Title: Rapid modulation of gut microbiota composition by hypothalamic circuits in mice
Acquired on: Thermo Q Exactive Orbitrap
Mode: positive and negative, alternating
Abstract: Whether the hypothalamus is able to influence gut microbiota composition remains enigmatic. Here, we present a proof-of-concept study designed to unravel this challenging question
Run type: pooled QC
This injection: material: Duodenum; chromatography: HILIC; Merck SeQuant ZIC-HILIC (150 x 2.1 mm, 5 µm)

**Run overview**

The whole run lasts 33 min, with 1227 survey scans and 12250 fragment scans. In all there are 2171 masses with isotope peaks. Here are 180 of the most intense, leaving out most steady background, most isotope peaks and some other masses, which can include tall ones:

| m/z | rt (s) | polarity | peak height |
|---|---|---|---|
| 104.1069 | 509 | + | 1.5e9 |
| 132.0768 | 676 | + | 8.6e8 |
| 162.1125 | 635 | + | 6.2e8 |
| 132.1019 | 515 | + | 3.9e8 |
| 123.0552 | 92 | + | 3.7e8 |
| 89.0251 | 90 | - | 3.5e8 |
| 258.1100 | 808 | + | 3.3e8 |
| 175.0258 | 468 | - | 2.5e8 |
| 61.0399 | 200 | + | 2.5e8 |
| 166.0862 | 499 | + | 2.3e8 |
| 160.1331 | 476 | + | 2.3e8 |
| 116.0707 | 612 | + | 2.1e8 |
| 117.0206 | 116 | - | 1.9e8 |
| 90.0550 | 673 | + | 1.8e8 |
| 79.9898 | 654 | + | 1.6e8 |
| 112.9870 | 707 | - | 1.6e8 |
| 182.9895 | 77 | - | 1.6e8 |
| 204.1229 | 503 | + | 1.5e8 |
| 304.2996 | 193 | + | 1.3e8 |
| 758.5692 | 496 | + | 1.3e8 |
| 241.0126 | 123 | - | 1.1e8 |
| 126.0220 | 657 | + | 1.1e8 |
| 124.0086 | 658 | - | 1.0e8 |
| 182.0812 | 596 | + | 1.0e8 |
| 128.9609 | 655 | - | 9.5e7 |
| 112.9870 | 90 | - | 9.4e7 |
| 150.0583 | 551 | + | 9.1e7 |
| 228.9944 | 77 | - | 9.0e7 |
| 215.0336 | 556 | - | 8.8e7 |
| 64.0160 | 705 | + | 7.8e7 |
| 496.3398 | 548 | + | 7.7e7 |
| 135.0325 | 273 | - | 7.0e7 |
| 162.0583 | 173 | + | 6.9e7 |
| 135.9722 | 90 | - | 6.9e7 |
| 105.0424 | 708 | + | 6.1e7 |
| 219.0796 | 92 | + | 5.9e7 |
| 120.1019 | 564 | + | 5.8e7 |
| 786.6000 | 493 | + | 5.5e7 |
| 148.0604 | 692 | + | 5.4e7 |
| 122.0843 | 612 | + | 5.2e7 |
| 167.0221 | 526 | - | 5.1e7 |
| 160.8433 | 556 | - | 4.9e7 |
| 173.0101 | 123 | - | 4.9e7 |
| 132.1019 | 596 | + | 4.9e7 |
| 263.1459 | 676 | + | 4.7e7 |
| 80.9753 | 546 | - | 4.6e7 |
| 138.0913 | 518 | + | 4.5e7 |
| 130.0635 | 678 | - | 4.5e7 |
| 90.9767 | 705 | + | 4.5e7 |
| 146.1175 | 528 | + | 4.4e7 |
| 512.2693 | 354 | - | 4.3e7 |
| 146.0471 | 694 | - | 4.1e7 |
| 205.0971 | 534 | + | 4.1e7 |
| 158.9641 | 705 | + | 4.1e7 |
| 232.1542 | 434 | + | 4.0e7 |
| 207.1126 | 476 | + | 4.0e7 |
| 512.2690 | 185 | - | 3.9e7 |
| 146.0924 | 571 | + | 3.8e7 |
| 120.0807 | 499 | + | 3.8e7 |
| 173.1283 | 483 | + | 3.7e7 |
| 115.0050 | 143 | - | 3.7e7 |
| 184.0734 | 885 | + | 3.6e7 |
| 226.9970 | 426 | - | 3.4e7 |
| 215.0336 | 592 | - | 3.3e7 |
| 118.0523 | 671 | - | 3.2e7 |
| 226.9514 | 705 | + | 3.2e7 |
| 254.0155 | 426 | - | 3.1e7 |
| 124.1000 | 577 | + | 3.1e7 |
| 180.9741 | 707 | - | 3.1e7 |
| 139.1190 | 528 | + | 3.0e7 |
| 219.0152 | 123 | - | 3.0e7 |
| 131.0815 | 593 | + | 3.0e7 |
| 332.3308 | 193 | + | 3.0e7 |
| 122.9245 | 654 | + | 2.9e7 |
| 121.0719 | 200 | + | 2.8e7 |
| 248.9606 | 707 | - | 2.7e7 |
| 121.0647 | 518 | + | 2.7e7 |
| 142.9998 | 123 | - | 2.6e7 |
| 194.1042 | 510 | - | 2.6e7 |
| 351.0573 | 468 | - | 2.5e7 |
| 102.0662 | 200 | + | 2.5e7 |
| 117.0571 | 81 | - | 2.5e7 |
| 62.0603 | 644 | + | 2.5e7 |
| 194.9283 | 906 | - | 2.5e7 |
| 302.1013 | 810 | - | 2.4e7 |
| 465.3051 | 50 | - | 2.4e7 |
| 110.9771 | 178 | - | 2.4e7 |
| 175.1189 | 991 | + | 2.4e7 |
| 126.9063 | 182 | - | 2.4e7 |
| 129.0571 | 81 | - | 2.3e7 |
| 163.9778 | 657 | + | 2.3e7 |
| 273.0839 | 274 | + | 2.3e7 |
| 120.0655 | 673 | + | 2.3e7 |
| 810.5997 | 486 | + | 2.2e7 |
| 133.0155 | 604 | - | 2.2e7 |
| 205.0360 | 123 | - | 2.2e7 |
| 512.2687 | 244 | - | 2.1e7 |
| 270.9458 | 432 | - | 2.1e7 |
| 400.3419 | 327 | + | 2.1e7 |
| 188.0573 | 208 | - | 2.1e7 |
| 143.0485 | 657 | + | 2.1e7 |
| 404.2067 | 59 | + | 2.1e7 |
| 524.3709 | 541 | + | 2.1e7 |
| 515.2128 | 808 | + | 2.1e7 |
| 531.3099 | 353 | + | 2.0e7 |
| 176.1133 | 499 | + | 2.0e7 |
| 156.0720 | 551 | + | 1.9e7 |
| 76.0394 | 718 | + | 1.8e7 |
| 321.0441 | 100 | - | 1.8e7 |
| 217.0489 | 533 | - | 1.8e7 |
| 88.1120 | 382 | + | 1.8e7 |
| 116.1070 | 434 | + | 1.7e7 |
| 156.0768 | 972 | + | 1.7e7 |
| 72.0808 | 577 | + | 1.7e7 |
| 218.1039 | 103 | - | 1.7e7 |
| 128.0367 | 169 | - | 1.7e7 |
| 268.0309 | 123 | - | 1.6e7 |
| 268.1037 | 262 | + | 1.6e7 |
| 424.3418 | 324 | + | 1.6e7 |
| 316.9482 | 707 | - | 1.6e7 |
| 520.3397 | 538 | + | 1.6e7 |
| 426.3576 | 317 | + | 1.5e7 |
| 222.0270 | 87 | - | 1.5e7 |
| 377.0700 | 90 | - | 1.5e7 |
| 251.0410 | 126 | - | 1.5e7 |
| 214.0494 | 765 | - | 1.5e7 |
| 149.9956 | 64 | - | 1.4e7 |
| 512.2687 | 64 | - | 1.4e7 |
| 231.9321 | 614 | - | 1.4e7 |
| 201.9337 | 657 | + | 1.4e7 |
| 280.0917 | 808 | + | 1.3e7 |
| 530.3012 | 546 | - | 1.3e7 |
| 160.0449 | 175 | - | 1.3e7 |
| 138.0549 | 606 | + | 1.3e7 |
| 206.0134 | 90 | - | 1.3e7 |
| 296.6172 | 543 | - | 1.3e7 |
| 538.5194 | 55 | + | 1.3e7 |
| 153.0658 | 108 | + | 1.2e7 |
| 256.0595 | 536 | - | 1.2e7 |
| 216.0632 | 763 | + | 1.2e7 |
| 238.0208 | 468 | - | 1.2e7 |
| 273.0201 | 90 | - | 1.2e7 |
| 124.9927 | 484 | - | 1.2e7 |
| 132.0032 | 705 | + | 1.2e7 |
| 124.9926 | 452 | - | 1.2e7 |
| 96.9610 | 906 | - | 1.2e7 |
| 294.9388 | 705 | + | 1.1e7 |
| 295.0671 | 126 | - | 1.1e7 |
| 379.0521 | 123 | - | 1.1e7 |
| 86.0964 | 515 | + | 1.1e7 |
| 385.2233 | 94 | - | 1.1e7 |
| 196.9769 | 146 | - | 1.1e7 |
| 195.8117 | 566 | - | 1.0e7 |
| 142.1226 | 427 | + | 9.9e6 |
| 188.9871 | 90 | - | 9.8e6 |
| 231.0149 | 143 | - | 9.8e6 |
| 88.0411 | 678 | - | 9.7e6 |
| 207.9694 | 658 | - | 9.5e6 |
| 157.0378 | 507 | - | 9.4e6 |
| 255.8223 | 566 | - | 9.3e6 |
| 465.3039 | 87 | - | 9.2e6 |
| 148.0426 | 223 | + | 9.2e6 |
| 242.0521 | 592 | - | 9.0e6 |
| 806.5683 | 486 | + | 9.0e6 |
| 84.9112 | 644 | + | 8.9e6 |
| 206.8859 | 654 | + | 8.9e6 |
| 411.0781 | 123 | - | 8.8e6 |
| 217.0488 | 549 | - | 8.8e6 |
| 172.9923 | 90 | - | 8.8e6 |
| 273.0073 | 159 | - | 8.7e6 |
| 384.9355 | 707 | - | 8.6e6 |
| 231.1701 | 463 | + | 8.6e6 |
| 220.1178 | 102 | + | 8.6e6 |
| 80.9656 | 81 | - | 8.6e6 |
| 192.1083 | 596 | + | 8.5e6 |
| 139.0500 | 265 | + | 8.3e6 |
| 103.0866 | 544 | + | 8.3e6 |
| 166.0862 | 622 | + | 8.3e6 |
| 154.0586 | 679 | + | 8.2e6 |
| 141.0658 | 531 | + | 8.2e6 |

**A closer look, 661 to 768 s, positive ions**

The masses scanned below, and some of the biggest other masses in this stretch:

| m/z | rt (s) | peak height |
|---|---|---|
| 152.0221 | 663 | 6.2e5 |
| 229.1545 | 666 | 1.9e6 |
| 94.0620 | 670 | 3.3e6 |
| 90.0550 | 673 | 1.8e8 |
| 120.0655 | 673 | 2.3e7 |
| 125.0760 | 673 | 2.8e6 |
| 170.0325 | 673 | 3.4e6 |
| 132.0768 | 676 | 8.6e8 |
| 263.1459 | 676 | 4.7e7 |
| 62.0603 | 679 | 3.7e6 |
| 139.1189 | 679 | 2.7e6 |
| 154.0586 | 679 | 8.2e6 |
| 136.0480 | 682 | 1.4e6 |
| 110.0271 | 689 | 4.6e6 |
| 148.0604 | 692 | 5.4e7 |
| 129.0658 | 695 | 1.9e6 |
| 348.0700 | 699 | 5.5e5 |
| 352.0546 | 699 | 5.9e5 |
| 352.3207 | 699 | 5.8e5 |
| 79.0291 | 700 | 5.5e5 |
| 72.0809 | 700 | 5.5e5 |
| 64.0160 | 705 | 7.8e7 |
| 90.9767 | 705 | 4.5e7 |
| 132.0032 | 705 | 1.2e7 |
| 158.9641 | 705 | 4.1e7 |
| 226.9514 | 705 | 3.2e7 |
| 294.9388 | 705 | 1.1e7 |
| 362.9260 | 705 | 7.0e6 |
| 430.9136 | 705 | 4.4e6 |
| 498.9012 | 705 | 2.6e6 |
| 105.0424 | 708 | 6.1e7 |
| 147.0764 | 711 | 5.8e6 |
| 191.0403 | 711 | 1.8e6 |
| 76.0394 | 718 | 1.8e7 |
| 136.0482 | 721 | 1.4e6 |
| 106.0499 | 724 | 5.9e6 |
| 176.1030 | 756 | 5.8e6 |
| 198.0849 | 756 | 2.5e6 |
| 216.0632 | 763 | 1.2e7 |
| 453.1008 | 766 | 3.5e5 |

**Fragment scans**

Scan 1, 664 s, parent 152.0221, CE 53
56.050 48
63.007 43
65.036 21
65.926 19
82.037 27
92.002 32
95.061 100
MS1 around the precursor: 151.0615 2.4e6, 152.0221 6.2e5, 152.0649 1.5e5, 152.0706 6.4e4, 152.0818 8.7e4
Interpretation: The ion is C4H7KN3O+. This ion alone may not settle the call.

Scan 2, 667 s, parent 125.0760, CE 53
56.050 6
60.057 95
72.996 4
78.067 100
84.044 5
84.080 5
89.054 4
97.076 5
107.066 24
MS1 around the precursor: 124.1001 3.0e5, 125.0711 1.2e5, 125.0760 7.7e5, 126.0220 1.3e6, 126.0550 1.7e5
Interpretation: Mass differences fit H2O to 107.066. No confident formula. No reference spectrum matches.

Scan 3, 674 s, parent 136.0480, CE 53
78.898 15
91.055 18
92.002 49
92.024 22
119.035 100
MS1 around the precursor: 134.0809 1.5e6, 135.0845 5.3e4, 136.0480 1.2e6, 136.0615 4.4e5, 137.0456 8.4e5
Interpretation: Tentative composition C4H7N3NaO+. This ion alone may not settle the call.

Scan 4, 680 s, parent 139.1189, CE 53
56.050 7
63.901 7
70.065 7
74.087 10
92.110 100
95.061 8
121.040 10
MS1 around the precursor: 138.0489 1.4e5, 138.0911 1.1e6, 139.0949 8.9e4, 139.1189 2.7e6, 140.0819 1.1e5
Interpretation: No confident formula. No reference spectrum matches.

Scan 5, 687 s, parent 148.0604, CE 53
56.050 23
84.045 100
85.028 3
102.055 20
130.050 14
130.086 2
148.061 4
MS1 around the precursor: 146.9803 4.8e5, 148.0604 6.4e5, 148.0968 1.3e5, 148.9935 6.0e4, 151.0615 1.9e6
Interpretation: The ion is C5H10NO4+. Class: Carboxylic acids and derivatives.
Peak assignments:
148.061: precursor
130.050: C5H8NO3+ (H2O lost)
102.055: C4H8NO2+ (CH2O2 lost)
84.045: C4H6NO+ (CH2O2 + H2O lost)
56.050: C3H6N+ (C2H4O4 lost)

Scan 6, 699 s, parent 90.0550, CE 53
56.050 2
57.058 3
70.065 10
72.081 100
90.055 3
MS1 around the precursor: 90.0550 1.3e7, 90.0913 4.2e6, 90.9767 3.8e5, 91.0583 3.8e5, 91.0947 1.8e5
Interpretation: The ion is C3H8NO2+. Much of the strong signal is not assigned to this ion.

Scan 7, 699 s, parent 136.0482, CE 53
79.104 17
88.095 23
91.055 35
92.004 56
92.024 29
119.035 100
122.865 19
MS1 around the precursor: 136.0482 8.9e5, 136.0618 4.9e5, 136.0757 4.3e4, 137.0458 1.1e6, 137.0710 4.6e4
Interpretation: The ion is C4H7N3NaO+. This ion alone may not settle the call.

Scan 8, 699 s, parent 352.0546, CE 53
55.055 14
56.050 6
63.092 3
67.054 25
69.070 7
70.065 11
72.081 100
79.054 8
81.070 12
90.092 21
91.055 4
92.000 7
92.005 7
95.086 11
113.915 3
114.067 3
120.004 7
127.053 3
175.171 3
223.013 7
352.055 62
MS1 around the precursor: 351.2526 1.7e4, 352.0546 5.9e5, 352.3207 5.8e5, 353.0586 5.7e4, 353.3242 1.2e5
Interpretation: No confident formula. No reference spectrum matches.

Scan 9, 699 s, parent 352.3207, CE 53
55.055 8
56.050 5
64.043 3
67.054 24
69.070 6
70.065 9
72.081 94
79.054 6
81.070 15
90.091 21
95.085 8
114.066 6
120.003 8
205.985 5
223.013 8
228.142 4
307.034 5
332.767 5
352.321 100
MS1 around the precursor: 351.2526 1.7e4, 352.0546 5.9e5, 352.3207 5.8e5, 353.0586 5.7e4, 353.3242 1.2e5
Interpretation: [M+H]+ of C22H41NO2; a weak lead is 2-(dimethylamino)ethyl (9Z,12Z)-octadeca-9,12-dienoate, CCCCCC=CCC=CCCCCCCCC(=O)OCCN(C)C or something close to it. The spectrum may be mixed.
Peak assignments:
352.321: precursor
95.085: C7H11+
90.091: C4H12NO+
81.070: C6H9+
79.054: C6H7+
72.081: C4H10N+
70.065: C4H8N+
69.070: C5H9+
67.054: C5H7+
56.050: C3H6N+
55.055: C4H7+

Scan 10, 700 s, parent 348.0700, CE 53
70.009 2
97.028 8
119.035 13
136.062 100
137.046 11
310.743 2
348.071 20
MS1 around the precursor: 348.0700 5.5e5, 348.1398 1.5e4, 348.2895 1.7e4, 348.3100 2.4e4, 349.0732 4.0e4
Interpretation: Likely adenosine 5'-monophosphate, Nc1ncnc2c1ncn2C1OC(COP(=O)(O)O)C(O)C1O (C10H14N5O7P, [M+H]+).
Candidates for C10H14N5O7P [M+H]+, with the chance of each:
adenosine 5'-monophosphate, Nc1ncnc2c1ncn2C1OC(COP(=O)(O)O)C(O)C1O 0.80
3'-AMP, Nc1ncnc2c1ncn2C1OC(CO)C(OP(=O)(O)O)C1O 0.03
something else 0.17
Peak assignments:
348.071: precursor
137.046: C5H5N4O+
136.062: C5H6N5+ protonated adenine
119.035: C5H3N4+
97.028: C5H5O2+

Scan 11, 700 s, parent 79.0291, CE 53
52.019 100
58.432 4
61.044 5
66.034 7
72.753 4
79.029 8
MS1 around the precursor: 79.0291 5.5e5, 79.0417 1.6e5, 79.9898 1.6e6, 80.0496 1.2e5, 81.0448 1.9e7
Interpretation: Ion C4H3N2+, likely [M+H]+ of C4H2N2; structure open.
Candidates for C4H2N2 [M+H]+, with the chance of each:
fumaronitrile, N#CC=CC#N 0.12
2,6-diazabicyclo[2.2.0]hexa-1(6),2,4-triene, c1nc2ncc1-2 0.03
something else 0.85
Peak assignments:
79.029: precursor
52.019: C3H2N+ (HCN lost)

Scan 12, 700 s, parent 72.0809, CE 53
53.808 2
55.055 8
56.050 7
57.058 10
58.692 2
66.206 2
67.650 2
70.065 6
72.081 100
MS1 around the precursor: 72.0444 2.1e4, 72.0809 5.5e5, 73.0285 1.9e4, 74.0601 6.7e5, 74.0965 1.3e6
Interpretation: The ion is C4H10N+.
Peak assignments:
72.081: precursor
56.050: C3H6N+ (CH4 lost)
55.055: C4H7+ (NH3 lost)

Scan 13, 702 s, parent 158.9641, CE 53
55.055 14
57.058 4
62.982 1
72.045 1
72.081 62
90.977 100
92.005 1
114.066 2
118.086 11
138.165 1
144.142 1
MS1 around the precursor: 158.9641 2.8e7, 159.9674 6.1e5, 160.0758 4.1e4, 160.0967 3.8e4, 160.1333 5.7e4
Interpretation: No confident formula. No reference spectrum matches.

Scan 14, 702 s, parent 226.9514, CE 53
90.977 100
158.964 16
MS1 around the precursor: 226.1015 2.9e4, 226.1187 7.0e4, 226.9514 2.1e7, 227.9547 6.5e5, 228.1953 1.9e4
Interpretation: Reads as salt cluster ion.

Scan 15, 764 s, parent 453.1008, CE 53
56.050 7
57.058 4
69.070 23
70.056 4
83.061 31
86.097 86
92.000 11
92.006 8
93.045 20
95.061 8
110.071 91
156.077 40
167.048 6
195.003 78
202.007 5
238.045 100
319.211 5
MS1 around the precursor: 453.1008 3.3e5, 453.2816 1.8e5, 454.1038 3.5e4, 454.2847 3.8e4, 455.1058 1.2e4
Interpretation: Likely glycerol-3-phosphoethanolamine, NCCOP(=O)(O)OCC(O)CO (C5H14NO6P, [2M+Na]+). This ion alone may not settle the call.
Peak assignments:
238.045: C5H14NNaO6P+
95.061: C5H7N2+
93.045: C5H5N2+
92.000: C4N2O+•
86.097: C5H12N+
83.061: C4H7N2+
69.070: C5H9+
56.050: C3H6N+

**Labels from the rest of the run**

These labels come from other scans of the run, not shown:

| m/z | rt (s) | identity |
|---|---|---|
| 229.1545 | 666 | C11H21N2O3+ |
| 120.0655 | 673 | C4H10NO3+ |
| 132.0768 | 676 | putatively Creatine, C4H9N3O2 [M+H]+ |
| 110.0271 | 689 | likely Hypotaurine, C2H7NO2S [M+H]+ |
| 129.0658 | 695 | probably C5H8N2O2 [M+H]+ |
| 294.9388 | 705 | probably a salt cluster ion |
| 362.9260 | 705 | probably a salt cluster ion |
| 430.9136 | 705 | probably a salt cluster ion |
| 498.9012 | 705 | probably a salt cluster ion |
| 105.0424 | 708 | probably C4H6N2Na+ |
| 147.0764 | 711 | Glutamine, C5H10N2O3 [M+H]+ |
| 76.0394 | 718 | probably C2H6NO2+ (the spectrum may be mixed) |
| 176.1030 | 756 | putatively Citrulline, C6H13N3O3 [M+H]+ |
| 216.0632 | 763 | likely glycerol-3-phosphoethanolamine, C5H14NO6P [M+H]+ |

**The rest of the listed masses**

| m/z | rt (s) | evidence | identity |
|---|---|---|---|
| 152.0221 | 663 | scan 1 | probably C4H7KN3O+ |
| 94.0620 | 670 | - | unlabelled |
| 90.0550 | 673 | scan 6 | probably C3H8NO2+ (the spectrum may be mixed) |
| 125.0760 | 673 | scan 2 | unlabelled |
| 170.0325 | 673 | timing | probably [M+K]+ of the molecule that gives 132.0768 (putatively Creatine) |
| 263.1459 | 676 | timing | probably [2M+H]+ of the molecule that gives 132.0768 (putatively Creatine) |
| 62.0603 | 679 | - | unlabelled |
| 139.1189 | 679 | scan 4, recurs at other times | unlabelled (perhaps background, or a peak's tail) |
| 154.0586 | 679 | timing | probably [M+Na]+ of the molecule that gives 132.0768 (putatively Creatine) |
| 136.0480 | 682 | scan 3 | tentatively C4H7N3NaO+ |
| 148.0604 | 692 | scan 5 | C5H10NO4+ |
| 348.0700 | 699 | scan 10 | likely adenosine 5'-monophosphate, C10H14N5O7P [M+H]+ |
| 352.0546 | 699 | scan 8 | unlabelled |
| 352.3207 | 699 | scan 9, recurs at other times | tentatively 2-(dimethylamino)ethyl (9Z,12Z)-octadeca-9,12-dienoate or an isomer, C22H41NO2 [M+H]+ (the spectrum may be mixed) (perhaps background, or a peak's tail) |
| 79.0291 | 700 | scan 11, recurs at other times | probably C4H2N2 [M+H]+ (perhaps background, or a peak's tail) |
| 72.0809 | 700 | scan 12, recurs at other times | C4H10N+ (perhaps background, or a peak's tail) |
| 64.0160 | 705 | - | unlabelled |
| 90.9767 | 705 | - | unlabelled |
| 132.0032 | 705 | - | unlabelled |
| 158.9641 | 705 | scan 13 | unlabelled |
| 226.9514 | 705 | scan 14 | probably a salt cluster ion |
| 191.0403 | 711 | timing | probably [M+2Na-H]+ of the molecule that gives 147.0764 (Glutamine) |
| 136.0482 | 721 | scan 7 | probably C4H7N3NaO+ |
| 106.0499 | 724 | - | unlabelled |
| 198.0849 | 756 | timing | probably [M+Na]+ of the molecule that gives 176.1030 (putatively Citrulline) |
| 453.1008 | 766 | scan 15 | likely glycerol-3-phosphoethanolamine, C5H14NO6P [2M+Na]+ |

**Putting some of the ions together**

- At 676 s, 4 masses probably come from one molecule, putatively Creatine (C4H9N3O2): 132.0768 [M+H]+, 154.0586 [M+Na]+, 170.0325 [M+K]+ and 263.1459 [2M+H]+.
- At 711 s, 2 masses probably come from one molecule, Glutamine (C5H10N2O3): 147.0764 [M+H]+ and 191.0403 [M+2Na-H]+.
- At 756 s, 2 masses probably come from one molecule, putatively Citrulline (C6H13N3O3): 176.1030 [M+H]+ and 198.0849 [M+Na]+.